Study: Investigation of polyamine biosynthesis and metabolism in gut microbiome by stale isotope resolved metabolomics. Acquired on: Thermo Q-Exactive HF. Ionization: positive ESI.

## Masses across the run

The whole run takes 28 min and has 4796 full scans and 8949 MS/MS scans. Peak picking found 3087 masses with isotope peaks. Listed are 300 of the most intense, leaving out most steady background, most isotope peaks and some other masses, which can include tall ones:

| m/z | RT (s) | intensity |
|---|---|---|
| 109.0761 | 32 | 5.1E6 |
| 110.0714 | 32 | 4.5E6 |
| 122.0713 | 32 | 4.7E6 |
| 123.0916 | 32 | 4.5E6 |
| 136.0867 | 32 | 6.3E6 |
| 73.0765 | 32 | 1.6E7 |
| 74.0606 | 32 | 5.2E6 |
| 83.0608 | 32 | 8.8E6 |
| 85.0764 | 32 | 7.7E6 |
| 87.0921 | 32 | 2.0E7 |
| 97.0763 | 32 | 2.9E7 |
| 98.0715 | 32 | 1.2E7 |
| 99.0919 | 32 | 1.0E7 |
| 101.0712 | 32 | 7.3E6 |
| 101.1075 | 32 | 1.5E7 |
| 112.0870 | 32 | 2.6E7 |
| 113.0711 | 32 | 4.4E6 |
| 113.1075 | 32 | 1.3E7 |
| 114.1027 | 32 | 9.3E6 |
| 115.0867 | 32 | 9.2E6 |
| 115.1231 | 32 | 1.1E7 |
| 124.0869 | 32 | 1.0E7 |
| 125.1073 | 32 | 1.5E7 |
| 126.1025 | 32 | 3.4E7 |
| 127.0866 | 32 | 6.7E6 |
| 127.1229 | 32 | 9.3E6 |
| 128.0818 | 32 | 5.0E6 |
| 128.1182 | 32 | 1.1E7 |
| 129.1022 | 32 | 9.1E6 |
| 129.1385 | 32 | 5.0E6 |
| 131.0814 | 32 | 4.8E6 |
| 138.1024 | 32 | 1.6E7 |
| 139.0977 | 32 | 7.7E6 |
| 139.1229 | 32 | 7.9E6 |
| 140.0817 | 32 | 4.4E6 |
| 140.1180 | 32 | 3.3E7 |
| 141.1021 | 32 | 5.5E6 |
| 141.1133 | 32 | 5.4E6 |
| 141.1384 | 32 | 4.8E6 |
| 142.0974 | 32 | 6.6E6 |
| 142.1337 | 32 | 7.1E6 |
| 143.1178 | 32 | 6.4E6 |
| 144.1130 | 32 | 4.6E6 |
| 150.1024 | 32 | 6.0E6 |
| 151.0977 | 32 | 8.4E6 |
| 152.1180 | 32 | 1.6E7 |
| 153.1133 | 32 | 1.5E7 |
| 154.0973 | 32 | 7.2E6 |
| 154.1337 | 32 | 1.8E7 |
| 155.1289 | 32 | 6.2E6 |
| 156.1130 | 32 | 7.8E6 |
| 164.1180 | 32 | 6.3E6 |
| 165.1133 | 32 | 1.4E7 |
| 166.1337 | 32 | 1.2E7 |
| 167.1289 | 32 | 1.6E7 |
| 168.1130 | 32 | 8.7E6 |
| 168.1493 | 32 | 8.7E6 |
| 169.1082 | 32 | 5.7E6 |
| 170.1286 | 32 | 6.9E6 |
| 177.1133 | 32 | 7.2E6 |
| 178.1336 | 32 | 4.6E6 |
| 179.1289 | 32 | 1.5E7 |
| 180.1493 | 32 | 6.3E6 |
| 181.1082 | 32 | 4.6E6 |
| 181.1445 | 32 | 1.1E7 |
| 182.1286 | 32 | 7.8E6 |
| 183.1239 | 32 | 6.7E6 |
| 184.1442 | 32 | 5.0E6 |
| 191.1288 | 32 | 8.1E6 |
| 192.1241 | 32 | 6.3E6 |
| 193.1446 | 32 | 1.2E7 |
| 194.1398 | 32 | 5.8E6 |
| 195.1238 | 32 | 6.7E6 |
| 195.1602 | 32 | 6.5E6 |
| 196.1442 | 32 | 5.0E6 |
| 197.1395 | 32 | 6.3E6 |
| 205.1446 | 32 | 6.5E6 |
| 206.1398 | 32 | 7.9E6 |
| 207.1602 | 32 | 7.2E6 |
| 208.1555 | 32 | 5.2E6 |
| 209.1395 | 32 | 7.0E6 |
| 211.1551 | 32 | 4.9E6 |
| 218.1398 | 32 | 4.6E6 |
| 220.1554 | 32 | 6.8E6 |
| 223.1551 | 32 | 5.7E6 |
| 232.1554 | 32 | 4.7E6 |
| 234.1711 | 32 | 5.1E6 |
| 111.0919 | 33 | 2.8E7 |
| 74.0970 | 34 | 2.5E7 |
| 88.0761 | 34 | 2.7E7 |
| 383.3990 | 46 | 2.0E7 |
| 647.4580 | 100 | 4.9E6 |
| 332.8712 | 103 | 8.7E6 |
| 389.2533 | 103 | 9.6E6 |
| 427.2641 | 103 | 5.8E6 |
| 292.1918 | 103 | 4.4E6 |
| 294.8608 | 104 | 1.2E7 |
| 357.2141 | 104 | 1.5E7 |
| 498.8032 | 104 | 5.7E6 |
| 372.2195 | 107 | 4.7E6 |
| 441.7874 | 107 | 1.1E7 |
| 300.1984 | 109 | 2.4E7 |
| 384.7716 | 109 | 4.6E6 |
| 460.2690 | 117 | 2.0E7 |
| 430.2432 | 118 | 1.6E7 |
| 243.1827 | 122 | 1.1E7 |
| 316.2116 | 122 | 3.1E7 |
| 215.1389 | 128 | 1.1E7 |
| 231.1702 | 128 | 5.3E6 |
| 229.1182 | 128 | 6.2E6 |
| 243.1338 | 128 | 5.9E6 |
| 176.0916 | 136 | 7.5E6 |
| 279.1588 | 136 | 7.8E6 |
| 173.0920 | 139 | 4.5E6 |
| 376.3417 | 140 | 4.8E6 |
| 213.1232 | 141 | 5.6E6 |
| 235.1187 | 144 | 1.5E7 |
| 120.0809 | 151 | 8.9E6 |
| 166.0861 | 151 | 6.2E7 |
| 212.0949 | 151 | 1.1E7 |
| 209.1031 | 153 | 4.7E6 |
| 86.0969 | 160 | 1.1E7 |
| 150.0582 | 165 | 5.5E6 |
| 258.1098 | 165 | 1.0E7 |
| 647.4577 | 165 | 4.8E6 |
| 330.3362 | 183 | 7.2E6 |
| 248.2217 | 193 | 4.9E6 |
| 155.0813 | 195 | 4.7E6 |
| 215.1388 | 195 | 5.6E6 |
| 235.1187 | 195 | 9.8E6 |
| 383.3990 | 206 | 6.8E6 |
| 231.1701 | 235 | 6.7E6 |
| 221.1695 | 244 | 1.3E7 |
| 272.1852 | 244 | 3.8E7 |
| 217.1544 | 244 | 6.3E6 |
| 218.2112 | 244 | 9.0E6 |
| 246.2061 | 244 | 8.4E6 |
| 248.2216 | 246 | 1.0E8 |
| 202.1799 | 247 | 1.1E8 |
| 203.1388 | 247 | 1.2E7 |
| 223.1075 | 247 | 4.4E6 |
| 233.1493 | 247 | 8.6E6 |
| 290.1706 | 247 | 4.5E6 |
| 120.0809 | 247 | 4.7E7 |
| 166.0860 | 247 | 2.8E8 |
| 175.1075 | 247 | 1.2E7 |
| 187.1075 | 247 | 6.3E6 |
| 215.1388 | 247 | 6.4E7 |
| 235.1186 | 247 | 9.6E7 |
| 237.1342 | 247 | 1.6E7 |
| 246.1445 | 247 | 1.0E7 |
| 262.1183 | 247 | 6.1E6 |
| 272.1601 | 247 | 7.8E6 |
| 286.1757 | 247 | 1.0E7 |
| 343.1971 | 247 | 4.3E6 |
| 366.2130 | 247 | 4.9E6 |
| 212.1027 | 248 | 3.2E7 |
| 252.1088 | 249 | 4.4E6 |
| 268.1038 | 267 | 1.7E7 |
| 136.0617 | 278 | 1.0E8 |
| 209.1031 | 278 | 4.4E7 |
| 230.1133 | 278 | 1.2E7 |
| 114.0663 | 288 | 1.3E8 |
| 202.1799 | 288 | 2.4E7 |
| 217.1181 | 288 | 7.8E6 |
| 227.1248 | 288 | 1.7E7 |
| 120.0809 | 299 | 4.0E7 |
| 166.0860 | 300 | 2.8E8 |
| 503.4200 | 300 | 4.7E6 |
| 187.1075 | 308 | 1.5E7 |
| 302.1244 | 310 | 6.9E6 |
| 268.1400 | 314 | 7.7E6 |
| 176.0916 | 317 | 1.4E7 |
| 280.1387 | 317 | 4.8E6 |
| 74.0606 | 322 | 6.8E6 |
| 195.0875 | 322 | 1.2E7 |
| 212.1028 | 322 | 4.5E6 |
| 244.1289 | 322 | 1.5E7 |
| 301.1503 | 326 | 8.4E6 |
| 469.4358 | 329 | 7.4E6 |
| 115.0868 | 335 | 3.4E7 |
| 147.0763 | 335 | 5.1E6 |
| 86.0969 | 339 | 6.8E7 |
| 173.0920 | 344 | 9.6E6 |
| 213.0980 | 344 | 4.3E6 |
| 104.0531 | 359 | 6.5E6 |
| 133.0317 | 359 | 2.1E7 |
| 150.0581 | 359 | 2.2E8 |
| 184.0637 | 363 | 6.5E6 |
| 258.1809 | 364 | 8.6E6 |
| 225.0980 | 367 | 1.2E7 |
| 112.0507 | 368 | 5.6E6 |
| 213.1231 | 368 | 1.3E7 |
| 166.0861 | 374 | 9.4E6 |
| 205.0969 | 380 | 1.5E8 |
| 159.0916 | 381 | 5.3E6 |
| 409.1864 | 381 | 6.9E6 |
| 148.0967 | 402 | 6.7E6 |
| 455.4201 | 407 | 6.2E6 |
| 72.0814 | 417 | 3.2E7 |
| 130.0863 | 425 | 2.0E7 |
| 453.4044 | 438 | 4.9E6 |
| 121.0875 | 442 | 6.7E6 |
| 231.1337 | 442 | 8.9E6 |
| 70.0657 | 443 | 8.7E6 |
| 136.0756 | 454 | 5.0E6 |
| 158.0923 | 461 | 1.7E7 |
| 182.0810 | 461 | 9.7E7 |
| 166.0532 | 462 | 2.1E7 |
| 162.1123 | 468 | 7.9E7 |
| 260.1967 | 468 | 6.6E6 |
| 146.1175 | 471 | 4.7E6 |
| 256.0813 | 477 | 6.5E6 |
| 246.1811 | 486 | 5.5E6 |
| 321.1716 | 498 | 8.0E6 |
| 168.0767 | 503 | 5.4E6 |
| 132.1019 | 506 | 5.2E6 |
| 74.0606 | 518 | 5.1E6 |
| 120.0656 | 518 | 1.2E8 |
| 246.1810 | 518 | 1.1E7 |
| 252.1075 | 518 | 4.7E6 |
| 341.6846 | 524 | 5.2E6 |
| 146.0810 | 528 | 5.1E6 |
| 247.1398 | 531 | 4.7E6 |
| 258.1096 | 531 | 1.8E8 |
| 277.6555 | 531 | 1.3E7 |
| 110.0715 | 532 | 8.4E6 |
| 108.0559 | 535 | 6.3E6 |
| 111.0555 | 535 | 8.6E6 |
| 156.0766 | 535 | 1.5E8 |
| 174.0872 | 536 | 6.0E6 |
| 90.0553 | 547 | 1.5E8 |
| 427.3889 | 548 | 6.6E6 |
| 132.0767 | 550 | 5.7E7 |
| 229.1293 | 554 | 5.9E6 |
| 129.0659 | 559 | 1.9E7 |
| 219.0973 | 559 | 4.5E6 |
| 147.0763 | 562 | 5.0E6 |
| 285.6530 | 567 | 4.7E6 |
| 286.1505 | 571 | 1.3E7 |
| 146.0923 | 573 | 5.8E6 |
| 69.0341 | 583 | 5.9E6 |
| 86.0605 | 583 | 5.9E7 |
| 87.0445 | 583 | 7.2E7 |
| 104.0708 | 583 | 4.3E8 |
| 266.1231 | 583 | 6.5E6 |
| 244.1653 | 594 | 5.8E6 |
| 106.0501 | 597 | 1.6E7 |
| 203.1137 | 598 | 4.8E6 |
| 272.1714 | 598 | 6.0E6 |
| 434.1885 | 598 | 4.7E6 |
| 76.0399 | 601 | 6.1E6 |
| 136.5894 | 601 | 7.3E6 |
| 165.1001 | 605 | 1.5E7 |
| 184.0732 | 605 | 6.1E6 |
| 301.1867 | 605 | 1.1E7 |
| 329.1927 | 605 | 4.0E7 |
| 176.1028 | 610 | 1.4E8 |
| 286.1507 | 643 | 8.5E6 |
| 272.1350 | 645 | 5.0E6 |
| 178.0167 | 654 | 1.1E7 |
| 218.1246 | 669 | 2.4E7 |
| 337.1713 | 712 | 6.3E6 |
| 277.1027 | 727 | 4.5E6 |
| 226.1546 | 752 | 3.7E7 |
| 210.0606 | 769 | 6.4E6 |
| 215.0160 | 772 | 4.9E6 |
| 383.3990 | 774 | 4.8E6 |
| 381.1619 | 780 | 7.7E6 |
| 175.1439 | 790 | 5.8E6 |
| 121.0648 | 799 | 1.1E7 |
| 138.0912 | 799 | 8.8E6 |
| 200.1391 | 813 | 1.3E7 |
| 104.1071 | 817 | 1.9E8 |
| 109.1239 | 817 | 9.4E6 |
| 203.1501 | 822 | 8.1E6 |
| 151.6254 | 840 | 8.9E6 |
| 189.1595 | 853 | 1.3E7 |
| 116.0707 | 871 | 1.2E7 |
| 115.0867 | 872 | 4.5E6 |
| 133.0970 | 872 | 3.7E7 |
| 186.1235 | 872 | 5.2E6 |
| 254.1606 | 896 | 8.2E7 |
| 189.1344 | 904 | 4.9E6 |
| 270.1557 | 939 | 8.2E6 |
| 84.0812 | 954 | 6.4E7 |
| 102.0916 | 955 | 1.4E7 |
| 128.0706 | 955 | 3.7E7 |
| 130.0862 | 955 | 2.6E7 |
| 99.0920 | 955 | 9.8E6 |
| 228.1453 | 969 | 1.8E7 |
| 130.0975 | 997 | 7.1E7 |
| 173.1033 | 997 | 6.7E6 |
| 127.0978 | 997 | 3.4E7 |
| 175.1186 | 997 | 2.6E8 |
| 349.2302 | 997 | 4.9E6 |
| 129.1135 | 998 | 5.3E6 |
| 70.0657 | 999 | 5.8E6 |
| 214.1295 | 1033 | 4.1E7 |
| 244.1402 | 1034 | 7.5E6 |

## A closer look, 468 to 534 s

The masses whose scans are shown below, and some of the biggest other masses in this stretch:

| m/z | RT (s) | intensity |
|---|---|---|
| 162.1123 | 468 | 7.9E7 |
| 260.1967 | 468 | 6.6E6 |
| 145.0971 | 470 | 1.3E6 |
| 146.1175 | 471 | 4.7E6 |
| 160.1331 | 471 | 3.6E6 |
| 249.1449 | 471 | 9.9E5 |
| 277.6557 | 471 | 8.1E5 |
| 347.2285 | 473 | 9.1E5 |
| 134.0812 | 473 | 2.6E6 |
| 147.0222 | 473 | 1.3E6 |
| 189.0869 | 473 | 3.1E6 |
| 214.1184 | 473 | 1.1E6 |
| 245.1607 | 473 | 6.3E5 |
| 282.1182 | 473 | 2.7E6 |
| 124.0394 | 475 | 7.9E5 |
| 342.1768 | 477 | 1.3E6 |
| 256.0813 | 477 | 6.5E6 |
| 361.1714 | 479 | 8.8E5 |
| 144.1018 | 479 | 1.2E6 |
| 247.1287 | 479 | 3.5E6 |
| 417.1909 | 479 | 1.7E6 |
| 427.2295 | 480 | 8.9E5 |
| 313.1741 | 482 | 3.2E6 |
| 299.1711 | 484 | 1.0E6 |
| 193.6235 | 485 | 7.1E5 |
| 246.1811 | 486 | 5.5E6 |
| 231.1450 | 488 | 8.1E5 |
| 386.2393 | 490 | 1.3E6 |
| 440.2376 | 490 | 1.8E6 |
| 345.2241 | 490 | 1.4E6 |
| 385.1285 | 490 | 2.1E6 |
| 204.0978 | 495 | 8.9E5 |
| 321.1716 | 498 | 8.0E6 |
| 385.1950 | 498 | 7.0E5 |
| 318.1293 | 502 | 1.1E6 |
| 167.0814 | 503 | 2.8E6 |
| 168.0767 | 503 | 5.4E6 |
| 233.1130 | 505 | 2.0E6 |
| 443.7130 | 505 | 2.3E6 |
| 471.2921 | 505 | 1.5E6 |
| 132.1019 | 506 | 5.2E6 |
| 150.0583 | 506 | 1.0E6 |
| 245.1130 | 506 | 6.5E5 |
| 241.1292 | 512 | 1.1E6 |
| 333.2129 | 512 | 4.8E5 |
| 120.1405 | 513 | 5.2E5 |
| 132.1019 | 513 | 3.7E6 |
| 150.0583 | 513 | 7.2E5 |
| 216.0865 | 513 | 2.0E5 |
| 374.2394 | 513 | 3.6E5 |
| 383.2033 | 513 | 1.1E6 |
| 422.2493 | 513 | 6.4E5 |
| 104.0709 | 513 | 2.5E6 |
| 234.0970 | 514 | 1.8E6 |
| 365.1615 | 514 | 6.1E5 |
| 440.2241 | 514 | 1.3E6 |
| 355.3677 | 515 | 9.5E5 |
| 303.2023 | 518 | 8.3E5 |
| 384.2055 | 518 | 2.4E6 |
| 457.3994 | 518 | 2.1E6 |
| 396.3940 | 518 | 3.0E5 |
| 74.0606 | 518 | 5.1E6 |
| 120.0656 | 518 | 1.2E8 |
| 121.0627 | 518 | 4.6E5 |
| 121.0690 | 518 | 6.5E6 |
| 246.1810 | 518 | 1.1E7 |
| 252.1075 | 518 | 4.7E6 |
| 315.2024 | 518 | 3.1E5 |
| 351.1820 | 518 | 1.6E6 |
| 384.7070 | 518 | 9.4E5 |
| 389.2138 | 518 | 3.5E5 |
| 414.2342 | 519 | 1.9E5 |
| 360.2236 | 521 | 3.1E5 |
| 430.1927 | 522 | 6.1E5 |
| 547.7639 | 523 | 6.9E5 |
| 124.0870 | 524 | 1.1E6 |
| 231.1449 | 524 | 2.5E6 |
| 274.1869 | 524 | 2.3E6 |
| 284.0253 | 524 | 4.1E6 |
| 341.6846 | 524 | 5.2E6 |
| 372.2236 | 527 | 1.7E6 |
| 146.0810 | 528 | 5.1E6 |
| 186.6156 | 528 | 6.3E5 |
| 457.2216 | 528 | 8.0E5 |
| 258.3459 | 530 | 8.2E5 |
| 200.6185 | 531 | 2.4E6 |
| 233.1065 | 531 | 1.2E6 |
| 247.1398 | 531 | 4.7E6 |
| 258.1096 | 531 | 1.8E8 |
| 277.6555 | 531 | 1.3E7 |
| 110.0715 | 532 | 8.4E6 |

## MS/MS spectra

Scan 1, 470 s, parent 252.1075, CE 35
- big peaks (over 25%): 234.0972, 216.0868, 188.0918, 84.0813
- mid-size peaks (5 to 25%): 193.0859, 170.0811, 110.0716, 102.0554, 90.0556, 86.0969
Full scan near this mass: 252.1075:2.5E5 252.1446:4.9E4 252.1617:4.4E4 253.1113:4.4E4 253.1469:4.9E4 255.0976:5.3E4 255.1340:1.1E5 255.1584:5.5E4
Ion C9H18NO7+, likely [M+H]+ of C9H17NO7; structure open. (p = 0.98).
Annotated peaks: m/z 84.0813 C5H10N+; m/z 86.0969 C5H12N+; m/z 90.0556 C3H8NO2+; m/z 102.0554 C4H8NO2+; m/z 170.0811 C8H12NO3+; m/z 188.0918 C8H14NO4+ (loss of CH2O2 + H2O); m/z 216.0868 C9H14NO5+ (loss of 2 H2O); m/z 234.0972 C9H16NO6+ (loss of H2O)

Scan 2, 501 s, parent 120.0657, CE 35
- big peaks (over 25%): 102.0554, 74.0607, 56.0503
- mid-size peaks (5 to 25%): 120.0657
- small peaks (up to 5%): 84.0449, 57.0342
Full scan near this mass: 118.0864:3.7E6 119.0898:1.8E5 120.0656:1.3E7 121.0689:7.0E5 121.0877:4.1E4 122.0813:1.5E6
Composition C4H10NO3+; not identified further. (p = 1.00).
Annotated peaks: m/z 56.0503 C3H6N+ (loss of CH2O2 + H2O); m/z 74.0607 C3H8NO+ (loss of CH2O2); m/z 84.0449 C4H6NO+ (loss of 2 H2O); m/z 102.0554 C4H8NO2+ (loss of H2O); m/z 120.0657 C4H10NO3+ (precursor)

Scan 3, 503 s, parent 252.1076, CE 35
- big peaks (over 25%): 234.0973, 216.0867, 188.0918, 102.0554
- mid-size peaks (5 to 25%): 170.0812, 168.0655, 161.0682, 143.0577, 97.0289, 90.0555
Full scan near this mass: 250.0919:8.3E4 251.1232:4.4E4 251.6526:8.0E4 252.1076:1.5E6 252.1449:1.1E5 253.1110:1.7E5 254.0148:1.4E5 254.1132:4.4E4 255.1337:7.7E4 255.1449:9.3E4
Ion C9H18NO7+, likely [M+H]+ of C9H17NO7; structure open. (p = 0.99).
Annotated peaks: m/z 90.0555 C3H8NO2+; m/z 97.0289 C5H5O2+; m/z 102.0554 C4H8NO2+; m/z 168.0655 C8H10NO3+; m/z 170.0812 C8H12NO3+; m/z 188.0918 C8H14NO4+ (loss of CH2O2 + H2O); m/z 216.0867 C9H14NO5+ (loss of 2 H2O); m/z 234.0973 C9H16NO6+ (loss of H2O)
Chance of each structure for C9H17NO7 [M+H]+: 17% N-(1-Deoxy-1-fructosyl)alanine, CC(NCC1(O)OC(CO)C(O)C1O)C(=O)O; 11% N-(1-deoxy-fructopyranos-1-yl)-alanine betaine, CC(NCC1(O)OCC(O)C(O)C1O)C(=O)O; 6% CC(NCC(=O)C(O)C(O)C(O)CO)C(=O)O; 4% CC(NC(C=O)C(O)C(O)C(O)CO)C(=O)O; 4% CC(NC1(CO)OCC(O)C(O)C1O)C(=O)O; 58% none of these

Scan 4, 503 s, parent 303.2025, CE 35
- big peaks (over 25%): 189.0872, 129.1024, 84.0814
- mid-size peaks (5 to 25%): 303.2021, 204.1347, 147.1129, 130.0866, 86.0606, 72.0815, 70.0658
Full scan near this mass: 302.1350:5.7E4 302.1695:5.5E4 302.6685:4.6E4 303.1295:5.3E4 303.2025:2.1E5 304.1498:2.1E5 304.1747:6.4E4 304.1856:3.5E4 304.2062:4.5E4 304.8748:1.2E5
Ion C13H27N4O4+, likely [M+H]+ of C13H26N4O4; structure open. (p = 0.98).
Annotated peaks: m/z 70.0658 C4H8N+; m/z 72.0815 C4H10N+; m/z 84.0814 C5H10N+; m/z 86.0606 C4H8NO+; m/z 129.1024 C6H13N2O+; m/z 130.0866 C6H12NO2+; m/z 147.1129 C6H15N2O2+; m/z 189.0872 C7H13N2O4+; m/z 204.1347 C8H18N3O3+ (loss of C5H9NO); m/z 303.2021 C13H27N4O4+ (precursor)

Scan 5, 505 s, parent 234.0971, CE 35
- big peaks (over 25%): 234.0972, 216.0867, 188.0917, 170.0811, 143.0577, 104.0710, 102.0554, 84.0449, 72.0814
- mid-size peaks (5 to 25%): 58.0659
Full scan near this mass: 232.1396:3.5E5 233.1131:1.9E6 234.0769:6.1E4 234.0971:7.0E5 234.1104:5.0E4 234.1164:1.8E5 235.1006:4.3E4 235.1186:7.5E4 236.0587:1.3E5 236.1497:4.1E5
This mass peaks at the same time as that of scan 1, and together they fit one molecule, C9H17NO7, as [M+H]+ there and [M+H-H2O]+ here. That would make the ion C9H16NO6+.
Annotated peaks: m/z 58.0659 C3H8N+; m/z 72.0814 C4H10N+; m/z 84.0449 C4H6NO+; m/z 102.0554 C4H8NO2+; m/z 104.0710 C4H10NO2+; m/z 170.0811 C8H12NO3+ (loss of CH2O2 + H2O); m/z 188.0917 C8H14NO4+ (loss of CH2O2); m/z 216.0867 C9H14NO5+ (loss of H2O); m/z 234.0972 C9H16NO6+ (precursor)

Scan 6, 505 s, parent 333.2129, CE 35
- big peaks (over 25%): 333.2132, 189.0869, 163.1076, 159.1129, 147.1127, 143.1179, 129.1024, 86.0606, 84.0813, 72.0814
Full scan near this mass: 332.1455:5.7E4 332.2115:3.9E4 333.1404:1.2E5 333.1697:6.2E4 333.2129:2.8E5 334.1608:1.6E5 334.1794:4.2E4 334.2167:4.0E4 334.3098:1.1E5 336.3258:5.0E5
Ion C14H29N4O5+, likely [M+H]+ of C14H28N4O5; structure open. (p = 0.97).
Annotated peaks: m/z 72.0814 C4H10N+; m/z 84.0813 C5H10N+; m/z 86.0606 C4H8NO+; m/z 129.1024 C6H13N2O+; m/z 143.1179 C7H15N2O+; m/z 147.1127 C6H15N2O2+; m/z 159.1129 C7H15N2O2+; m/z 163.1076 C6H15N2O3+; m/z 189.0869 C7H13N2O4+; m/z 333.2132 C14H29N4O5+ (precursor)

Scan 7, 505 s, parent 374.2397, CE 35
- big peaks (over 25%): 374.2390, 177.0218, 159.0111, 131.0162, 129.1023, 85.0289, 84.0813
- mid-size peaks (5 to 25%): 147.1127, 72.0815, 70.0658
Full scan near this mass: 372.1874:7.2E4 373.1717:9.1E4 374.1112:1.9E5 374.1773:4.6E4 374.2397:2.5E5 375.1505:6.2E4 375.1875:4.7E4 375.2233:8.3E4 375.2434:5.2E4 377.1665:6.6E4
Ion C16H32N5O5+, likely [M+H]+ of C16H31N5O5; structure open. (p = 0.96).
Annotated peaks: m/z 70.0658 C4H8N+; m/z 72.0815 C4H10N+; m/z 84.0813 C5H10N+; m/z 85.0289 C4H5O2+; m/z 129.1023 C6H13N2O+; m/z 147.1127 C6H15N2O2+; m/z 374.2390 C16H32N5O5+ (precursor)

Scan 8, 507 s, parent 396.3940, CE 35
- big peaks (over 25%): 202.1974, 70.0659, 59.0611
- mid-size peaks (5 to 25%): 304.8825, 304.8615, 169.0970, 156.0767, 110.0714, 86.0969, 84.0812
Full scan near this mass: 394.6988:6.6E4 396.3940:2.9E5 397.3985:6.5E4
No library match. Tentative formulas, best first: C24H50N3O+, score 0.23. Low-mass fragments fit 156.0767 C6H10N3O2+, 110.0714 C5H8N3+, 86.0969 C5H12N+, 84.0812 C5H10N+, 70.0659 C4H8N+, 59.0611 C2H7N2+.

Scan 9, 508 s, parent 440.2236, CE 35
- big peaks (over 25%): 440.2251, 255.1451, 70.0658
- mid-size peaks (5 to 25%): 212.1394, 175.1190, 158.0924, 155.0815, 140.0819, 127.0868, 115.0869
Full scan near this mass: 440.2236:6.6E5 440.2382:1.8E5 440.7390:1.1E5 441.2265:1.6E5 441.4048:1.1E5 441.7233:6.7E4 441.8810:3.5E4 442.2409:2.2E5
Ion C18H30N7O6+, likely [M+H]+ of C18H29N7O6; structure open. (p = 0.96).
Annotated peaks: m/z 70.0658 C4H8N+; m/z 115.0869 C5H11N2O+; m/z 127.0868 C6H11N2O+; m/z 140.0819 C6H10N3O+; m/z 155.0815 C7H11N2O2+; m/z 158.0924 C6H12N3O2+; m/z 175.1190 C6H15N4O2+; m/z 212.1394 C10H18N3O2+; m/z 255.1451 C11H19N4O3+; m/z 440.2251 C18H30N7O6+ (precursor)
Chance of each structure for C18H29N7O6 [M+H]+: 11% N=C(N)NCCCC(NC(=O)C1CCCN1C(=O)CNC(=O)C1CCC(=O)N1)C(=O)O (in silico); 89% none of these

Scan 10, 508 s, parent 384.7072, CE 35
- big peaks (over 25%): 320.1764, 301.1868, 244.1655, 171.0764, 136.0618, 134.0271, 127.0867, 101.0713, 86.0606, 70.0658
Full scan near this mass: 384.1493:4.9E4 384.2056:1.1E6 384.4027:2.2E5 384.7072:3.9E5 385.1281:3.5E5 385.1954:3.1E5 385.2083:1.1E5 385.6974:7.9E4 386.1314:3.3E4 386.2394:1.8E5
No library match. No confident formula. Low-mass fragments fit 171.0764 C7H11N2O3+, 136.0618 C5H6N5+, 127.0867 C6H11N2O+, 101.0713 C4H9N2O+, 86.0606 C4H8NO+, 70.0658 C4H8N+. The spectrum may be mixed.

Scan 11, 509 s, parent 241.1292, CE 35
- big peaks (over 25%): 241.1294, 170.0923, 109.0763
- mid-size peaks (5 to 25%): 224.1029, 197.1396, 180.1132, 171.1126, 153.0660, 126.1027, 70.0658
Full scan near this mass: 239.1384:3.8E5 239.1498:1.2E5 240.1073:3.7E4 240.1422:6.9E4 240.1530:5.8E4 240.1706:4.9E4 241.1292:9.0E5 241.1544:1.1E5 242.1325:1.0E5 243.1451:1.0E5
C10H16N4O3, [M+H]+: Anserine or an isomer (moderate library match). Cn1cncc1CC(N=C(O)CCN)C(=O)O.
Annotated peaks: m/z 109.0763 C6H9N2+; m/z 126.1027 C6H12N3+; m/z 153.0660 C7H9N2O2+ (loss of C3H8N2O); m/z 170.0923 C7H12N3O2+ (loss of C3H5NO); m/z 180.1132 C9H14N3O+ (loss of CH3NO2); m/z 197.1396 C9H17N4O+ (loss of CO2); m/z 224.1029 C10H14N3O3+ (loss of NH3); m/z 241.1294 C10H17N4O3+ (precursor)

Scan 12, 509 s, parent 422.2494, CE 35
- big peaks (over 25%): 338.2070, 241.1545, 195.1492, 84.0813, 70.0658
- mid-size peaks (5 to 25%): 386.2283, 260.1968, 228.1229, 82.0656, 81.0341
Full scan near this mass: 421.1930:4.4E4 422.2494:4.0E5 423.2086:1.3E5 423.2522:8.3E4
Ion C18H36N3O8+, likely [M+H]+ of C18H35N3O8; structure open. (p = 0.77). Class: Carboxylic acids and derivatives.
Annotated peaks: m/z 70.0658 C4H8N+; m/z 81.0341 C5H5O+; m/z 82.0656 C5H8N+; m/z 84.0813 C5H10N+; m/z 195.1492 C11H19N2O+; m/z 228.1229 C11H18NO4+; m/z 241.1545 C12H21N2O3+; m/z 260.1968 C12H26N3O3+; m/z 338.2070 C17H28N3O4+; m/z 386.2283 C18H32N3O6+ (loss of 2 H2O)

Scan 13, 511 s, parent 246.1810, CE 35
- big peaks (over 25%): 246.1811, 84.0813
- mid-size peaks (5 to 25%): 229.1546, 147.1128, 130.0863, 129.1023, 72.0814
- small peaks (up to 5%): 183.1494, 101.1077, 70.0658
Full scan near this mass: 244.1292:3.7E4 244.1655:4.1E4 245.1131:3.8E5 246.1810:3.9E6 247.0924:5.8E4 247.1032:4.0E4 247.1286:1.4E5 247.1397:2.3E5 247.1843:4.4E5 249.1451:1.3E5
Ion C11H24N3O3+, likely [M+H]+ of C11H23N3O3; structure open. (p = 0.98). Class: Carboxylic acids and derivatives.
Annotated peaks: m/z 72.0814 C4H10N+; m/z 84.0813 C5H10N+; m/z 101.1077 C5H13N2+; m/z 129.1023 C6H13N2O+; m/z 130.0863 C6H12NO2+; m/z 147.1128 C6H15N2O2+ (loss of C5H9NO); m/z 229.1546 C11H21N2O3+ (loss of NH3); m/z 246.1811 C11H24N3O3+ (precursor)

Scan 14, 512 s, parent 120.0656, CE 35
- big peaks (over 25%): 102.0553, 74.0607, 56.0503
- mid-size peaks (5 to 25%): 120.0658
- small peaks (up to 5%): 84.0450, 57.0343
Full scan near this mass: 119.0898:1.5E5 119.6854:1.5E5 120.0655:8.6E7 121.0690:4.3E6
Composition C4H10NO3+; not identified further. (p = 1.00).
Annotated peaks: m/z 56.0503 C3H6N+ (loss of CH2O2 + H2O); m/z 74.0607 C3H8NO+ (loss of CH2O2); m/z 84.0450 C4H6NO+ (loss of 2 H2O); m/z 102.0553 C4H8NO2+ (loss of H2O); m/z 120.0658 C4H10NO3+ (precursor)

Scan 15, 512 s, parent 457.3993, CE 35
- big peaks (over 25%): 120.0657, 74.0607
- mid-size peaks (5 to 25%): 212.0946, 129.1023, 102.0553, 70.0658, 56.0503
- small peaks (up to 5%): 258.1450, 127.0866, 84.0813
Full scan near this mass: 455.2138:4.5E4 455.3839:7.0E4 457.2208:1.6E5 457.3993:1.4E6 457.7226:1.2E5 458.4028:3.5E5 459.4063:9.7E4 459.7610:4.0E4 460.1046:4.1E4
Level 3: related to the [M+H]+ ion of a known compound, CCCCCCCCCCCCCCCCCCCCCCC(=O)NC(C(=O)O)C(C)O, with +N -CH (+0.9952 Da). (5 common, 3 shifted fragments) Ion C26H53N2O4+, neutral C26H52N2O4. The scaffold is a hypothesis.
Annotated peaks: m/z 56.0503 C3H6N+; m/z 70.0658 C4H8N+; m/z 74.0607 C3H8NO+; m/z 84.0813 C5H10N+; m/z 102.0553 C4H8NO2+; m/z 120.0657 C4H10NO3+

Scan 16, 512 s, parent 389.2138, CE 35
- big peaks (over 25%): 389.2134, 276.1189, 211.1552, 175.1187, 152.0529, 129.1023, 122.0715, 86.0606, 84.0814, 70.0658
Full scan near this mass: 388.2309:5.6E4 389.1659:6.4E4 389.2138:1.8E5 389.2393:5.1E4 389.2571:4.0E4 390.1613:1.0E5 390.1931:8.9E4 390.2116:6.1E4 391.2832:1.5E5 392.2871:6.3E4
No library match. No confident formula. Low-mass fragments fit 129.1023 C6H13N2O+, 122.0715 C6H8N3+, 86.0606 C4H8NO+, 84.0814 C5H10N+, 70.0658 C4H8N+.

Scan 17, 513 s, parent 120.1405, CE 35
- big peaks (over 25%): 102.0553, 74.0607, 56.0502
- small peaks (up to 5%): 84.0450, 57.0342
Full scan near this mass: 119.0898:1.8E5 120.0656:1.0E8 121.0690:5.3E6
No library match. No confident formula. The spectrum may be mixed.

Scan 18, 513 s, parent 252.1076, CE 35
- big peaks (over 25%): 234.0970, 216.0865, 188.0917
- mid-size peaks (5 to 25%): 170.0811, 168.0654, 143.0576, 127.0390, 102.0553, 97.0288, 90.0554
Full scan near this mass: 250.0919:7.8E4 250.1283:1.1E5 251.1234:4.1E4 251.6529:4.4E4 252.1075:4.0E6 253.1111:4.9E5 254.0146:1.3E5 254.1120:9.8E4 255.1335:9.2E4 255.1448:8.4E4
Ion C9H18NO7+, likely [M+H]+ of C9H17NO7; structure open. (p = 0.99).
Annotated peaks: m/z 90.0554 C3H8NO2+; m/z 97.0288 C5H5O2+; m/z 102.0553 C4H8NO2+; m/z 127.0390 C6H7O3+; m/z 168.0654 C8H10NO3+; m/z 170.0811 C8H12NO3+; m/z 188.0917 C8H14NO4+ (loss of CH2O2 + H2O); m/z 216.0865 C9H14NO5+ (loss of 2 H2O); m/z 234.0970 C9H16NO6+ (loss of H2O)
Chance of each structure for C9H17NO7 [M+H]+: 17% N-(1-Deoxy-1-fructosyl)alanine, CC(NCC1(O)OC(CO)C(O)C1O)C(=O)O; 11% N-(1-deoxy-fructopyranos-1-yl)-alanine betaine, CC(NCC1(O)OCC(O)C(O)C1O)C(=O)O; 6% CC(NCC(=O)C(O)C(O)C(O)CO)C(=O)O; 4% CC(NC(C=O)C(O)C(O)C(O)CO)C(=O)O; 4% CC(NC1(CO)OCC(O)C(O)C1O)C(=O)O; 58% none of these

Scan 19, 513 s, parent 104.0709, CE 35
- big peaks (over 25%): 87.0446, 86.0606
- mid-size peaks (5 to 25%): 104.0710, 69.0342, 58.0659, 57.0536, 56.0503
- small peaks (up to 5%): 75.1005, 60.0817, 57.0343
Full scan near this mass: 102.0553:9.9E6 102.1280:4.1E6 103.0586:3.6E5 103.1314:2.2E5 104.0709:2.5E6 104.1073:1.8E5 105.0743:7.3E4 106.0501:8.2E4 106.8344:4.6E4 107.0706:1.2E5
Composition C4H10NO2+; not identified further. (p = 1.00).
Annotated peaks: m/z 56.0503 C3H6N+ (loss of CH4O2); m/z 57.0343 C3H5O+ (loss of CH5NO); m/z 58.0659 C3H8N+ (loss of CH2O2); m/z 60.0817 C3H10N+ (loss of CO2); m/z 69.0342 C4H5O+ (loss of H2O + NH3); m/z 86.0606 C4H8NO+ (loss of H2O); m/z 87.0446 C4H7O2+ (loss of NH3); m/z 104.0710 C4H10NO2+ (precursor)

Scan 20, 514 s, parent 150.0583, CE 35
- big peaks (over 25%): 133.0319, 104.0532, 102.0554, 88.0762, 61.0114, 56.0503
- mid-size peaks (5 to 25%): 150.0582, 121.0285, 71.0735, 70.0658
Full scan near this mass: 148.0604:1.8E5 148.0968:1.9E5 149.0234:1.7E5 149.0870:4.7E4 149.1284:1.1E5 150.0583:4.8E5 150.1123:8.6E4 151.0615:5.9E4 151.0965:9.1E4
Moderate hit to Methionine, CSCCC(N)C(=O)O; C5H11NO2S as [M+H]+. The formula is firmer than the structure.
Annotated peaks: m/z 56.0503 C3H6N+ (loss of C2H6O2S); m/z 61.0114 C2H5S+ (loss of C3H7NO2); m/z 102.0554 C4H8NO2+ (loss of CH4S); m/z 104.0532 C4H10NS+ (loss of CH2O2); m/z 133.0319 C5H9O2S+ (loss of NH3); m/z 150.0582 C5H12NO2S+ (precursor)

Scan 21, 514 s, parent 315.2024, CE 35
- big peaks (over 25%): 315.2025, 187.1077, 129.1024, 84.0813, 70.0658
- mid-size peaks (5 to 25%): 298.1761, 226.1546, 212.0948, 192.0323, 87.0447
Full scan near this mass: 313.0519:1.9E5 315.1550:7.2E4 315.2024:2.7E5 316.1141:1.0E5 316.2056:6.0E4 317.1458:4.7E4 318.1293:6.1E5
Formula C14H26N4O4, ion [M+H]+. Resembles alanylprolyllysine (CC(N)C(=O)N1CCCC1C(=O)NC(CCCCN)C(=O)O) but not peak for peak; possibly an isomer.
Annotated peaks: m/z 70.0658 C4H8N+; m/z 84.0813 C5H10N+; m/z 129.1024 C6H13N2O+; m/z 187.1077 C8H15N2O3+; m/z 226.1546 C11H20N3O2+ (loss of C3H7NO2); m/z 298.1761 C14H24N3O4+ (loss of NH3); m/z 315.2025 C14H27N4O4+ (precursor)

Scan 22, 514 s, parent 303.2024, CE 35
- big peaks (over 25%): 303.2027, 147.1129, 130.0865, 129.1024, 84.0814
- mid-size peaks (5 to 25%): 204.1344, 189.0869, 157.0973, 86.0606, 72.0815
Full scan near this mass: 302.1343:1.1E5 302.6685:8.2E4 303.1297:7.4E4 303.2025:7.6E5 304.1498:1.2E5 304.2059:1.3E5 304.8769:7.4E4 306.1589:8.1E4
Ion C13H27N4O4+, likely [M+H]+ of C13H26N4O4; structure open. (p = 0.97).
Annotated peaks: m/z 72.0815 C4H10N+; m/z 84.0814 C5H10N+; m/z 86.0606 C4H8NO+; m/z 129.1024 C6H13N2O+; m/z 130.0865 C6H12NO2+; m/z 147.1129 C6H15N2O2+; m/z 157.0973 C7H13N2O2+; m/z 189.0869 C7H13N2O4+; m/z 204.1344 C8H18N3O3+ (loss of C5H9NO); m/z 303.2027 C13H27N4O4+ (precursor)

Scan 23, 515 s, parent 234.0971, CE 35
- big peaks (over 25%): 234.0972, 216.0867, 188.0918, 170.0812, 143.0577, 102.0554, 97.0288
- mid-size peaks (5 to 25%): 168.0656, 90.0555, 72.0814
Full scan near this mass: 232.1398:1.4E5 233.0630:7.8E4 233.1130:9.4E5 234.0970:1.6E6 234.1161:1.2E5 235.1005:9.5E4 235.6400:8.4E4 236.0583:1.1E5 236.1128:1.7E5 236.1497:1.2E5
This mass peaks at the same time as that of scan 1, and together they fit one molecule, C9H17NO7, as [M+H]+ there and [M+H-H2O]+ here. So this ion is probably C9H16NO6+.
Annotated peaks: m/z 72.0814 C4H10N+; m/z 90.0555 C3H8NO2+; m/z 97.0288 C5H5O2+; m/z 102.0554 C4H8NO2+; m/z 168.0656 C8H10NO3+; m/z 170.0812 C8H12NO3+ (loss of CH2O2 + H2O); m/z 188.0918 C8H14NO4+ (loss of CH2O2); m/z 216.0867 C9H14NO5+ (loss of H2O); m/z 234.0972 C9H16NO6+ (precursor)

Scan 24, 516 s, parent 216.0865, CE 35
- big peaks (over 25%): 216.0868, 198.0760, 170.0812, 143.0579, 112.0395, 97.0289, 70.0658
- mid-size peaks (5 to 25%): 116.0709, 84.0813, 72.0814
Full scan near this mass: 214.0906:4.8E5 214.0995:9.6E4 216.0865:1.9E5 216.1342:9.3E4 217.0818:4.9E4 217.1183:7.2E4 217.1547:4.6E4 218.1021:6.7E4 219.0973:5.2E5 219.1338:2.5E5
This mass peaks at the same time as that of scan 1, and together they fit one molecule, C9H17NO7, as [M+H]+ there and [M+H-2H2O]+ here. The ion is then C9H14NO5+.
Annotated peaks: m/z 70.0658 C4H8N+; m/z 72.0814 C4H10N+; m/z 84.0813 C5H10N+; m/z 97.0289 C5H5O2+; m/z 112.0395 C5H6NO2+; m/z 116.0709 C5H10NO2+; m/z 170.0812 C8H12NO3+ (loss of CH2O2); m/z 198.0760 C9H12NO4+ (loss of H2O); m/z 216.0868 C9H14NO5+ (precursor)

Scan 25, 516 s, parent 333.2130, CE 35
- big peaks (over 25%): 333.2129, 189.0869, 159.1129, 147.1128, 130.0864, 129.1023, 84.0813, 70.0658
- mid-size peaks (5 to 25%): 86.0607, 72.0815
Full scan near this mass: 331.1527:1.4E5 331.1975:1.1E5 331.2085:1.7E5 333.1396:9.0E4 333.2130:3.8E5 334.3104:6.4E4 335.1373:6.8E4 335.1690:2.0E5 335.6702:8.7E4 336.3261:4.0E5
Ion C14H29N4O5+, likely [M+H]+ of C14H28N4O5; structure open. (p = 0.97).
Annotated peaks: m/z 70.0658 C4H8N+; m/z 72.0815 C4H10N+; m/z 84.0813 C5H10N+; m/z 86.0607 C4H8NO+; m/z 129.1023 C6H13N2O+; m/z 130.0864 C6H12NO2+; m/z 147.1128 C6H15N2O2+; m/z 159.1129 C7H15N2O2+; m/z 189.0869 C7H13N2O4+; m/z 333.2129 C14H29N4O5+ (precursor)

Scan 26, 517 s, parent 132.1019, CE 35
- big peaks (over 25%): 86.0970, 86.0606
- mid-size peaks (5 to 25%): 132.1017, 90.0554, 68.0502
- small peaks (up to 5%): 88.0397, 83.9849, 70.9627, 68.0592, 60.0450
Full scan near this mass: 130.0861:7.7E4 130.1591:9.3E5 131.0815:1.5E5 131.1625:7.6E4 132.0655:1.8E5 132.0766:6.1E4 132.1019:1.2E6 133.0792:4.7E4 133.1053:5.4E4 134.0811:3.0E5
Ion C6H14NO2+, likely [M+H]+ of C6H13NO2; structure open. (p = 0.94).
Annotated peaks: m/z 60.0450 C2H6NO+ (loss of C4H8O); m/z 68.0502 C4H6N+; m/z 86.0606 C4H8NO+ (loss of C2H6O); m/z 86.0970 C5H12N+ (loss of CH2O2); m/z 90.0554 C3H8NO2+ (loss of C3H6); m/z 132.1017 C6H14NO2+ (precursor)
Chance of each structure for C6H13NO2 [M+H]+: 13% Leucine, CC(C)CC(N)C(=O)O; 6% Isoleucine, CCC(C)C(N)C(=O)O; 81% none of these

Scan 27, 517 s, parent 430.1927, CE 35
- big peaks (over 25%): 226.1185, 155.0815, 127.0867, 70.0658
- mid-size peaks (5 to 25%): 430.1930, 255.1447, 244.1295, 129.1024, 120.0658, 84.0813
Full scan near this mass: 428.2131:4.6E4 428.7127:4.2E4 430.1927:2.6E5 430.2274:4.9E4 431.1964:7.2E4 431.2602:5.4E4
Ion C17H28N5O8+, likely [M+H]+ of C17H27N5O8; structure open. (p = 0.97). Class: Polypeptides.
Annotated peaks: m/z 70.0658 C4H8N+; m/z 84.0813 C5H10N+; m/z 120.0658 C4H10NO3+; m/z 127.0867 C6H11N2O+; m/z 129.1024 C6H13N2O+; m/z 155.0815 C7H11N2O2+; m/z 226.1185 C10H16N3O3+; m/z 244.1295 C10H18N3O4+; m/z 255.1447 C10H23O7+; m/z 430.1930 C17H28N5O8+ (precursor)
Chance of each structure for C17H27N5O8 [M+H]+: 22% CC(NC(=O)C1CCCN1C(=O)CN)C(=O)NCC(=O)NC(CCC(=O)O)C(=O)O (in silico); 78% none of these

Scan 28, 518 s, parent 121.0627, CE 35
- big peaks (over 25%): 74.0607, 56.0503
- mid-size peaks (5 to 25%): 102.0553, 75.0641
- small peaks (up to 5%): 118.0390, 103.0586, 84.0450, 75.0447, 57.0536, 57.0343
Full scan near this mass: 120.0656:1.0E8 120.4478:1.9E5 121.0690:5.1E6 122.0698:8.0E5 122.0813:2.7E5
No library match. No confident formula. Low-mass fragments fit 74.0607 C3H8NO+, 56.0503 C3H6N+. The spectrum may be mixed.

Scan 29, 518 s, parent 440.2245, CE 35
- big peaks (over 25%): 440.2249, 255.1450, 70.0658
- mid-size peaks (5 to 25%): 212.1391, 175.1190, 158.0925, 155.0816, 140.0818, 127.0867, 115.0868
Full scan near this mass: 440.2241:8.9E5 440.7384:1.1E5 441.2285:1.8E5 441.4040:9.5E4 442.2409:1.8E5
Ion C18H30N7O6+, likely [M+H]+ of C18H29N7O6; structure open. (p = 0.95).
Annotated peaks: m/z 70.0658 C4H8N+; m/z 115.0868 C5H11N2O+; m/z 127.0867 C6H11N2O+; m/z 140.0818 C6H10N3O+; m/z 155.0816 C7H11N2O2+; m/z 158.0925 C6H12N3O2+; m/z 175.1190 C6H15N4O2+; m/z 212.1391 C10H18N3O2+; m/z 255.1450 C11H19N4O3+; m/z 440.2249 C18H30N7O6+ (precursor)
Chance of each structure for C18H29N7O6 [M+H]+: 11% N=C(N)NCCCC(NC(=O)C1CCCN1C(=O)CNC(=O)C1CCC(=O)N1)C(=O)O (in silico); 89% none of these

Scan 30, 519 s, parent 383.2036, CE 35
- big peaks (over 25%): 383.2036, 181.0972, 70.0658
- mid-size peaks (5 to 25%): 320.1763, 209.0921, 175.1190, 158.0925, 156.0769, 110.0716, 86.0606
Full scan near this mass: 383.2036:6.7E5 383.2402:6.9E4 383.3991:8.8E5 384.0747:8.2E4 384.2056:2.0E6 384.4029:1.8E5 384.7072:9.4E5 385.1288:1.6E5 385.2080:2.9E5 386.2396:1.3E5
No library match. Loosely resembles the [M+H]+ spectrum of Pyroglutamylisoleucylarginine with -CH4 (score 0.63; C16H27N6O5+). No confident formula. Low-mass fragments fit 158.0925 C6H12N3O2+, 156.0769 C6H10N3O2+, 110.0716 C5H8N3+, 86.0606 C4H8NO+, 70.0658 C4H8N+. The spectrum may be mixed.

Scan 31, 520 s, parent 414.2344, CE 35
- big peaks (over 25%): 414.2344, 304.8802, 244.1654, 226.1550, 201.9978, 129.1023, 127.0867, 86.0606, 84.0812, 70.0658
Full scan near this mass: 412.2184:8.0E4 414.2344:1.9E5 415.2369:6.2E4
Tentative composition C18H32N5O6+. (p = 0.83).
Annotated peaks: m/z 70.0658 C4H8N+; m/z 84.0812 C5H10N+; m/z 86.0606 C4H8NO+; m/z 127.0867 C6H11N2O+; m/z 129.1023 C6H13N2O+; m/z 201.9978 C4H2N4O6+•; m/z 226.1550 C11H20N3O2+; m/z 244.1654 C11H22N3O3+; m/z 414.2344 C18H32N5O6+ (precursor)
Chance of each structure for C18H31N5O6 [M+H]+: 11% CC(NC=O)C(=O)NC(C)C(=O)N1CCCC1C(=O)NC(CCCCN)C(=O)O; 7% CC(=O)NC(C)C(=O)NCC(=O)N1CCCC1C(=O)NC(CCCCN)C(=O)O; 4% CC=C(N)C(=O)NC(CO)C(=O)N1CCCC1C(=O)NC(CCCCN)C(=O)O (in silico); 78% none of these

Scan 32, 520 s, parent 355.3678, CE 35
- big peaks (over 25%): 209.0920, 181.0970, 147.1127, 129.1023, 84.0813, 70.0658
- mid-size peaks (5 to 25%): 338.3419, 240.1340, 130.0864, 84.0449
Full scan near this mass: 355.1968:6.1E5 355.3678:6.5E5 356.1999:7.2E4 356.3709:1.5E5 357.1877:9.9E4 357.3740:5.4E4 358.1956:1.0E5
Composition C22H47N2O+; not identified further. This ion alone may not settle the call.

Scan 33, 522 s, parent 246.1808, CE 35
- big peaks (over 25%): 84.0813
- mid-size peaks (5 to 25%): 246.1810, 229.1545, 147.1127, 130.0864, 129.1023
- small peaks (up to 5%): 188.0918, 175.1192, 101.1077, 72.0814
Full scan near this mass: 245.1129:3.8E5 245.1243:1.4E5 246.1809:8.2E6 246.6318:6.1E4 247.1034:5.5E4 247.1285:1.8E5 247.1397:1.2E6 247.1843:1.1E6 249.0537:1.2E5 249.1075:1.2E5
Composition C11H24N3O3+; not identified further. (p = 1.00).
Annotated peaks: m/z 84.0813 C5H10N+; m/z 101.1077 C5H13N2+; m/z 129.1023 C6H13N2O+; m/z 130.0864 C6H12NO2+; m/z 147.1127 C6H15N2O2+ (loss of C5H9NO); m/z 229.1545 C11H21N2O3+ (loss of NH3); m/z 246.1810 C11H24N3O3+ (precursor)

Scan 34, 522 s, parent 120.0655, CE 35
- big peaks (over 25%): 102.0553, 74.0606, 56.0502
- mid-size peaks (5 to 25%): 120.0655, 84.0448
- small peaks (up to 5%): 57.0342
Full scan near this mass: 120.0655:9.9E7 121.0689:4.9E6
Composition C4H10NO3+; not identified further. (p = 1.00).
Annotated peaks: m/z 56.0502 C3H6N+ (loss of CH2O2 + H2O); m/z 74.0606 C3H8NO+ (loss of CH2O2); m/z 84.0448 C4H6NO+ (loss of 2 H2O); m/z 102.0553 C4H8NO2+ (loss of H2O); m/z 120.0655 C4H10NO3+ (precursor)

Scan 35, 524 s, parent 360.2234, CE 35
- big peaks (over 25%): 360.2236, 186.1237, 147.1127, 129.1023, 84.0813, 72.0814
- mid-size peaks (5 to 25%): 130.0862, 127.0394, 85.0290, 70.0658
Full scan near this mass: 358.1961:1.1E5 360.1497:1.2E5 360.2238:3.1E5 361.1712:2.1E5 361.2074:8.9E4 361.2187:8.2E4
Ion C15H30N5O5+, likely [M+H]+ of C15H29N5O5; structure open. (p = 0.94).
Annotated peaks: m/z 70.0658 C4H8N+; m/z 72.0814 C4H10N+; m/z 84.0813 C5H10N+; m/z 85.0290 C4H5O2+; m/z 127.0394 C6H7O3+; m/z 129.1023 C6H13N2O+; m/z 130.0862 C6H12NO2+; m/z 147.1127 C6H15N2O2+; m/z 186.1237 C8H16N3O2+; m/z 360.2236 C15H30N5O5+ (precursor)
Chance of each structure for C15H29N5O5 [M+H]+: 52% Asn-Val-Lys, CC(C)C(NC(=O)C(N)CC(N)=O)C(=O)NC(CCCCN)C(=O)O; 48% none of these

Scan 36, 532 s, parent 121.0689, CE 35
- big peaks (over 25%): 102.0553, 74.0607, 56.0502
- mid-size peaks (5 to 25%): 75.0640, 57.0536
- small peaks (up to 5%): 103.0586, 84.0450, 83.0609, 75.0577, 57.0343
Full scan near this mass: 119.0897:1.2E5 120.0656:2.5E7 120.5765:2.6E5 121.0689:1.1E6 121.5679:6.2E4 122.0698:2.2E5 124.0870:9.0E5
Ion C4H10NO3+, likely [M+H]+ of C4H9NO3; structure open. The selected precursor is its M+1 isotope peak. (p = 0.90)

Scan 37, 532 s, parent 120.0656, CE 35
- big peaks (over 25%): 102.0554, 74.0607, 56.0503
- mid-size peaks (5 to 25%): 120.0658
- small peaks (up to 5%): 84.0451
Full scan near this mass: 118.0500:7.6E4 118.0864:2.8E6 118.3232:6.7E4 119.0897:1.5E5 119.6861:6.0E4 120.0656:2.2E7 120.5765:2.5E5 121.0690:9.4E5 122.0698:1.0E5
Ion C4H10NO3+, likely [M+H]+ of C4H9NO3; structure open. (p = 1.00).
Annotated peaks: m/z 56.0503 C3H6N+ (loss of CH2O2 + H2O); m/z 74.0607 C3H8NO+ (loss of CH2O2); m/z 84.0451 C4H6NO+ (loss of 2 H2O); m/z 102.0554 C4H8NO2+ (loss of H2O); m/z 120.0658 C4H10NO3+ (precursor)
Chance of each structure for C4H9NO3 [M+H]+: 16% threonine, CC(O)C(N)C(=O)O; 84% none of these

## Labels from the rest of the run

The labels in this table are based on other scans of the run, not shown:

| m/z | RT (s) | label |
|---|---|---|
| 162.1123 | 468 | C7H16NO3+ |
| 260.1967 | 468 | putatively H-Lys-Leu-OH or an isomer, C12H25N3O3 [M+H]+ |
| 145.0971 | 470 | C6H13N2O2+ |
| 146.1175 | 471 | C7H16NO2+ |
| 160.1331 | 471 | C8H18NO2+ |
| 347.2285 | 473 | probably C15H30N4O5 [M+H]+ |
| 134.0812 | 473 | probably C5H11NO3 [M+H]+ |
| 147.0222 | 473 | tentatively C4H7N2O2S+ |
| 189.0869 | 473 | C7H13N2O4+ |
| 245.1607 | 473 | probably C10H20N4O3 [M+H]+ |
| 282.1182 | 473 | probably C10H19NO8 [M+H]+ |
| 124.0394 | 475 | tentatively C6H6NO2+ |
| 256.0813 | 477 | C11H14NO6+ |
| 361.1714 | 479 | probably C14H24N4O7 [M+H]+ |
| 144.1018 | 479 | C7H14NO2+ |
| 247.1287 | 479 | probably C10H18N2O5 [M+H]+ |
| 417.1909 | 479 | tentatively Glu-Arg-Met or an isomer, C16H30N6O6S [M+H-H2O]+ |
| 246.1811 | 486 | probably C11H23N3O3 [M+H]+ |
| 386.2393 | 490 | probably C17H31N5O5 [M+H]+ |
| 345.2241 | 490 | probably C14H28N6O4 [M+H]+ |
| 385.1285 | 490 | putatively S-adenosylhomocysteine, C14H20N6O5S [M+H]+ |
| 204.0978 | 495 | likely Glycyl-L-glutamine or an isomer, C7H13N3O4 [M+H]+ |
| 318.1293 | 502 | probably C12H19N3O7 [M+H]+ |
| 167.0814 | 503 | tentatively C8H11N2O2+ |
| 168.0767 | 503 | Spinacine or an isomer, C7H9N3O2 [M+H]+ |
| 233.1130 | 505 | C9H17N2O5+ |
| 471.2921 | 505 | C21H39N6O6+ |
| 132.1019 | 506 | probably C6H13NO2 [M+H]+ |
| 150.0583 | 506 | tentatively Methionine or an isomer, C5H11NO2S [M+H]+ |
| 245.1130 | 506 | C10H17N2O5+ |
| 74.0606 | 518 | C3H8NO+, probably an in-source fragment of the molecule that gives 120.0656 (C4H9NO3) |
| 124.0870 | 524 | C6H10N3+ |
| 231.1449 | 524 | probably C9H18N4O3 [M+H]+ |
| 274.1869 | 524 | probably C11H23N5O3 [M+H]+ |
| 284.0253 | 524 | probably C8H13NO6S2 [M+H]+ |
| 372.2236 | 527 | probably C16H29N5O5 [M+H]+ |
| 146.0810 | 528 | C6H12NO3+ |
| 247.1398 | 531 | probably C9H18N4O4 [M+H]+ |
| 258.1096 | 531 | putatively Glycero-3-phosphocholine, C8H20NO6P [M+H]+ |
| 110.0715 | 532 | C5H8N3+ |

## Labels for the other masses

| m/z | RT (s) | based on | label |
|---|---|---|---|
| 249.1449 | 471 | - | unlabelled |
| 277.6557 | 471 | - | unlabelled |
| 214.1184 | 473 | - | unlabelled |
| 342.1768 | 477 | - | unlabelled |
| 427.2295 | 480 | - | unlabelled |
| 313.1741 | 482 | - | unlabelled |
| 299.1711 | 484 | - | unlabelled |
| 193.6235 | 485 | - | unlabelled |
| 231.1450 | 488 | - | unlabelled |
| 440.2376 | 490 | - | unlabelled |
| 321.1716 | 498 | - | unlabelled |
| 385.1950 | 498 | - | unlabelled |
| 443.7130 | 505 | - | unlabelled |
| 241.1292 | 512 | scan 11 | tentatively Anserine or an isomer, C10H16N4O3 [M+H]+ |
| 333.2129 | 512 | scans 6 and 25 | probably C14H28N4O5 [M+H]+ |
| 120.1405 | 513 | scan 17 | unlabelled |
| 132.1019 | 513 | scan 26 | probably C6H13NO2 [M+H]+ |
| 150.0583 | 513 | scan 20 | tentatively Methionine or an isomer, C5H11NO2S [M+H]+ |
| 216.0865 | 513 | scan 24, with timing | probably [M+H-2H2O]+ of the molecule that gives 252.1075 (C9H17NO7) |
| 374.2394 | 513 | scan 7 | probably C16H31N5O5 [M+H]+ |
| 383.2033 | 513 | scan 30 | unlabelled |
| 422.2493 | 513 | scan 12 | probably C18H35N3O8 [M+H]+ |
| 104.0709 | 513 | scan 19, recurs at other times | C4H10NO2+ (perhaps background, or a peak's tail) |
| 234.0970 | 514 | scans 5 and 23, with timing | probably [M+H-H2O]+ of the molecule that gives 252.1075 (C9H17NO7) |
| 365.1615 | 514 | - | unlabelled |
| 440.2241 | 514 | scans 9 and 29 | probably C18H29N7O6 [M+H]+ |
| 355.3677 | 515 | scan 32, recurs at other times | probably C22H47N2O+ (perhaps background, or a peak's tail) |
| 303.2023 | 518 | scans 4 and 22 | probably C13H26N4O4 [M+H]+ |
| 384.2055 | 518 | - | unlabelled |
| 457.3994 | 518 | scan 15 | probably C26H52N2O4 [M+H]+ |
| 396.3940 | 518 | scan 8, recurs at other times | unlabelled (perhaps background, or a peak's tail) |
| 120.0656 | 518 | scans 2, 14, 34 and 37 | probably C4H9NO3 [M+H]+ |
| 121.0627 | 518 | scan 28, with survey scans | probably an isotope peak of 120.0656 |
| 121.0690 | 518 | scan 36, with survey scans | probably an isotope peak of 120.0656 |
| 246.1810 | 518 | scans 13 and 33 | probably C11H23N3O3 [M+H]+ |
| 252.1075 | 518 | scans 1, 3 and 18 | probably C9H17NO7 [M+H]+ |
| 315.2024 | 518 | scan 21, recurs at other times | tentatively alanylprolyllysine or an isomer, C14H26N4O4 [M+H]+ (perhaps background, or a peak's tail) |
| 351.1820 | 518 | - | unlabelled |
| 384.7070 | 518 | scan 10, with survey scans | probably an isotope peak of 384.2055 |
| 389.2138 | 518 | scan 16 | unlabelled |
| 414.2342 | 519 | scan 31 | tentatively C18H32N5O6+ |
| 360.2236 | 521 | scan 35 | probably C15H29N5O5 [M+H]+ |
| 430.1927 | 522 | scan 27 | probably C17H27N5O8 [M+H]+ |
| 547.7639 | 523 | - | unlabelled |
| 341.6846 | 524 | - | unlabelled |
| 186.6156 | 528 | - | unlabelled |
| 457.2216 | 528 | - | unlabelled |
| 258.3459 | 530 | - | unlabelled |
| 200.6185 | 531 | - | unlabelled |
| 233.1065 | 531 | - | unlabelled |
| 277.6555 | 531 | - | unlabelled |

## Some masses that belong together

- At 518 s, 2 masses probably come from one molecule, C4H9NO3: 120.0656 [M+H]+ and 74.0606 fragment.
- At 518 s, 3 masses probably come from one molecule, C9H17NO7: 252.1075 [M+H]+, 234.0970 [M+H-H2O]+ and 216.0865 [M+H-2H2O]+.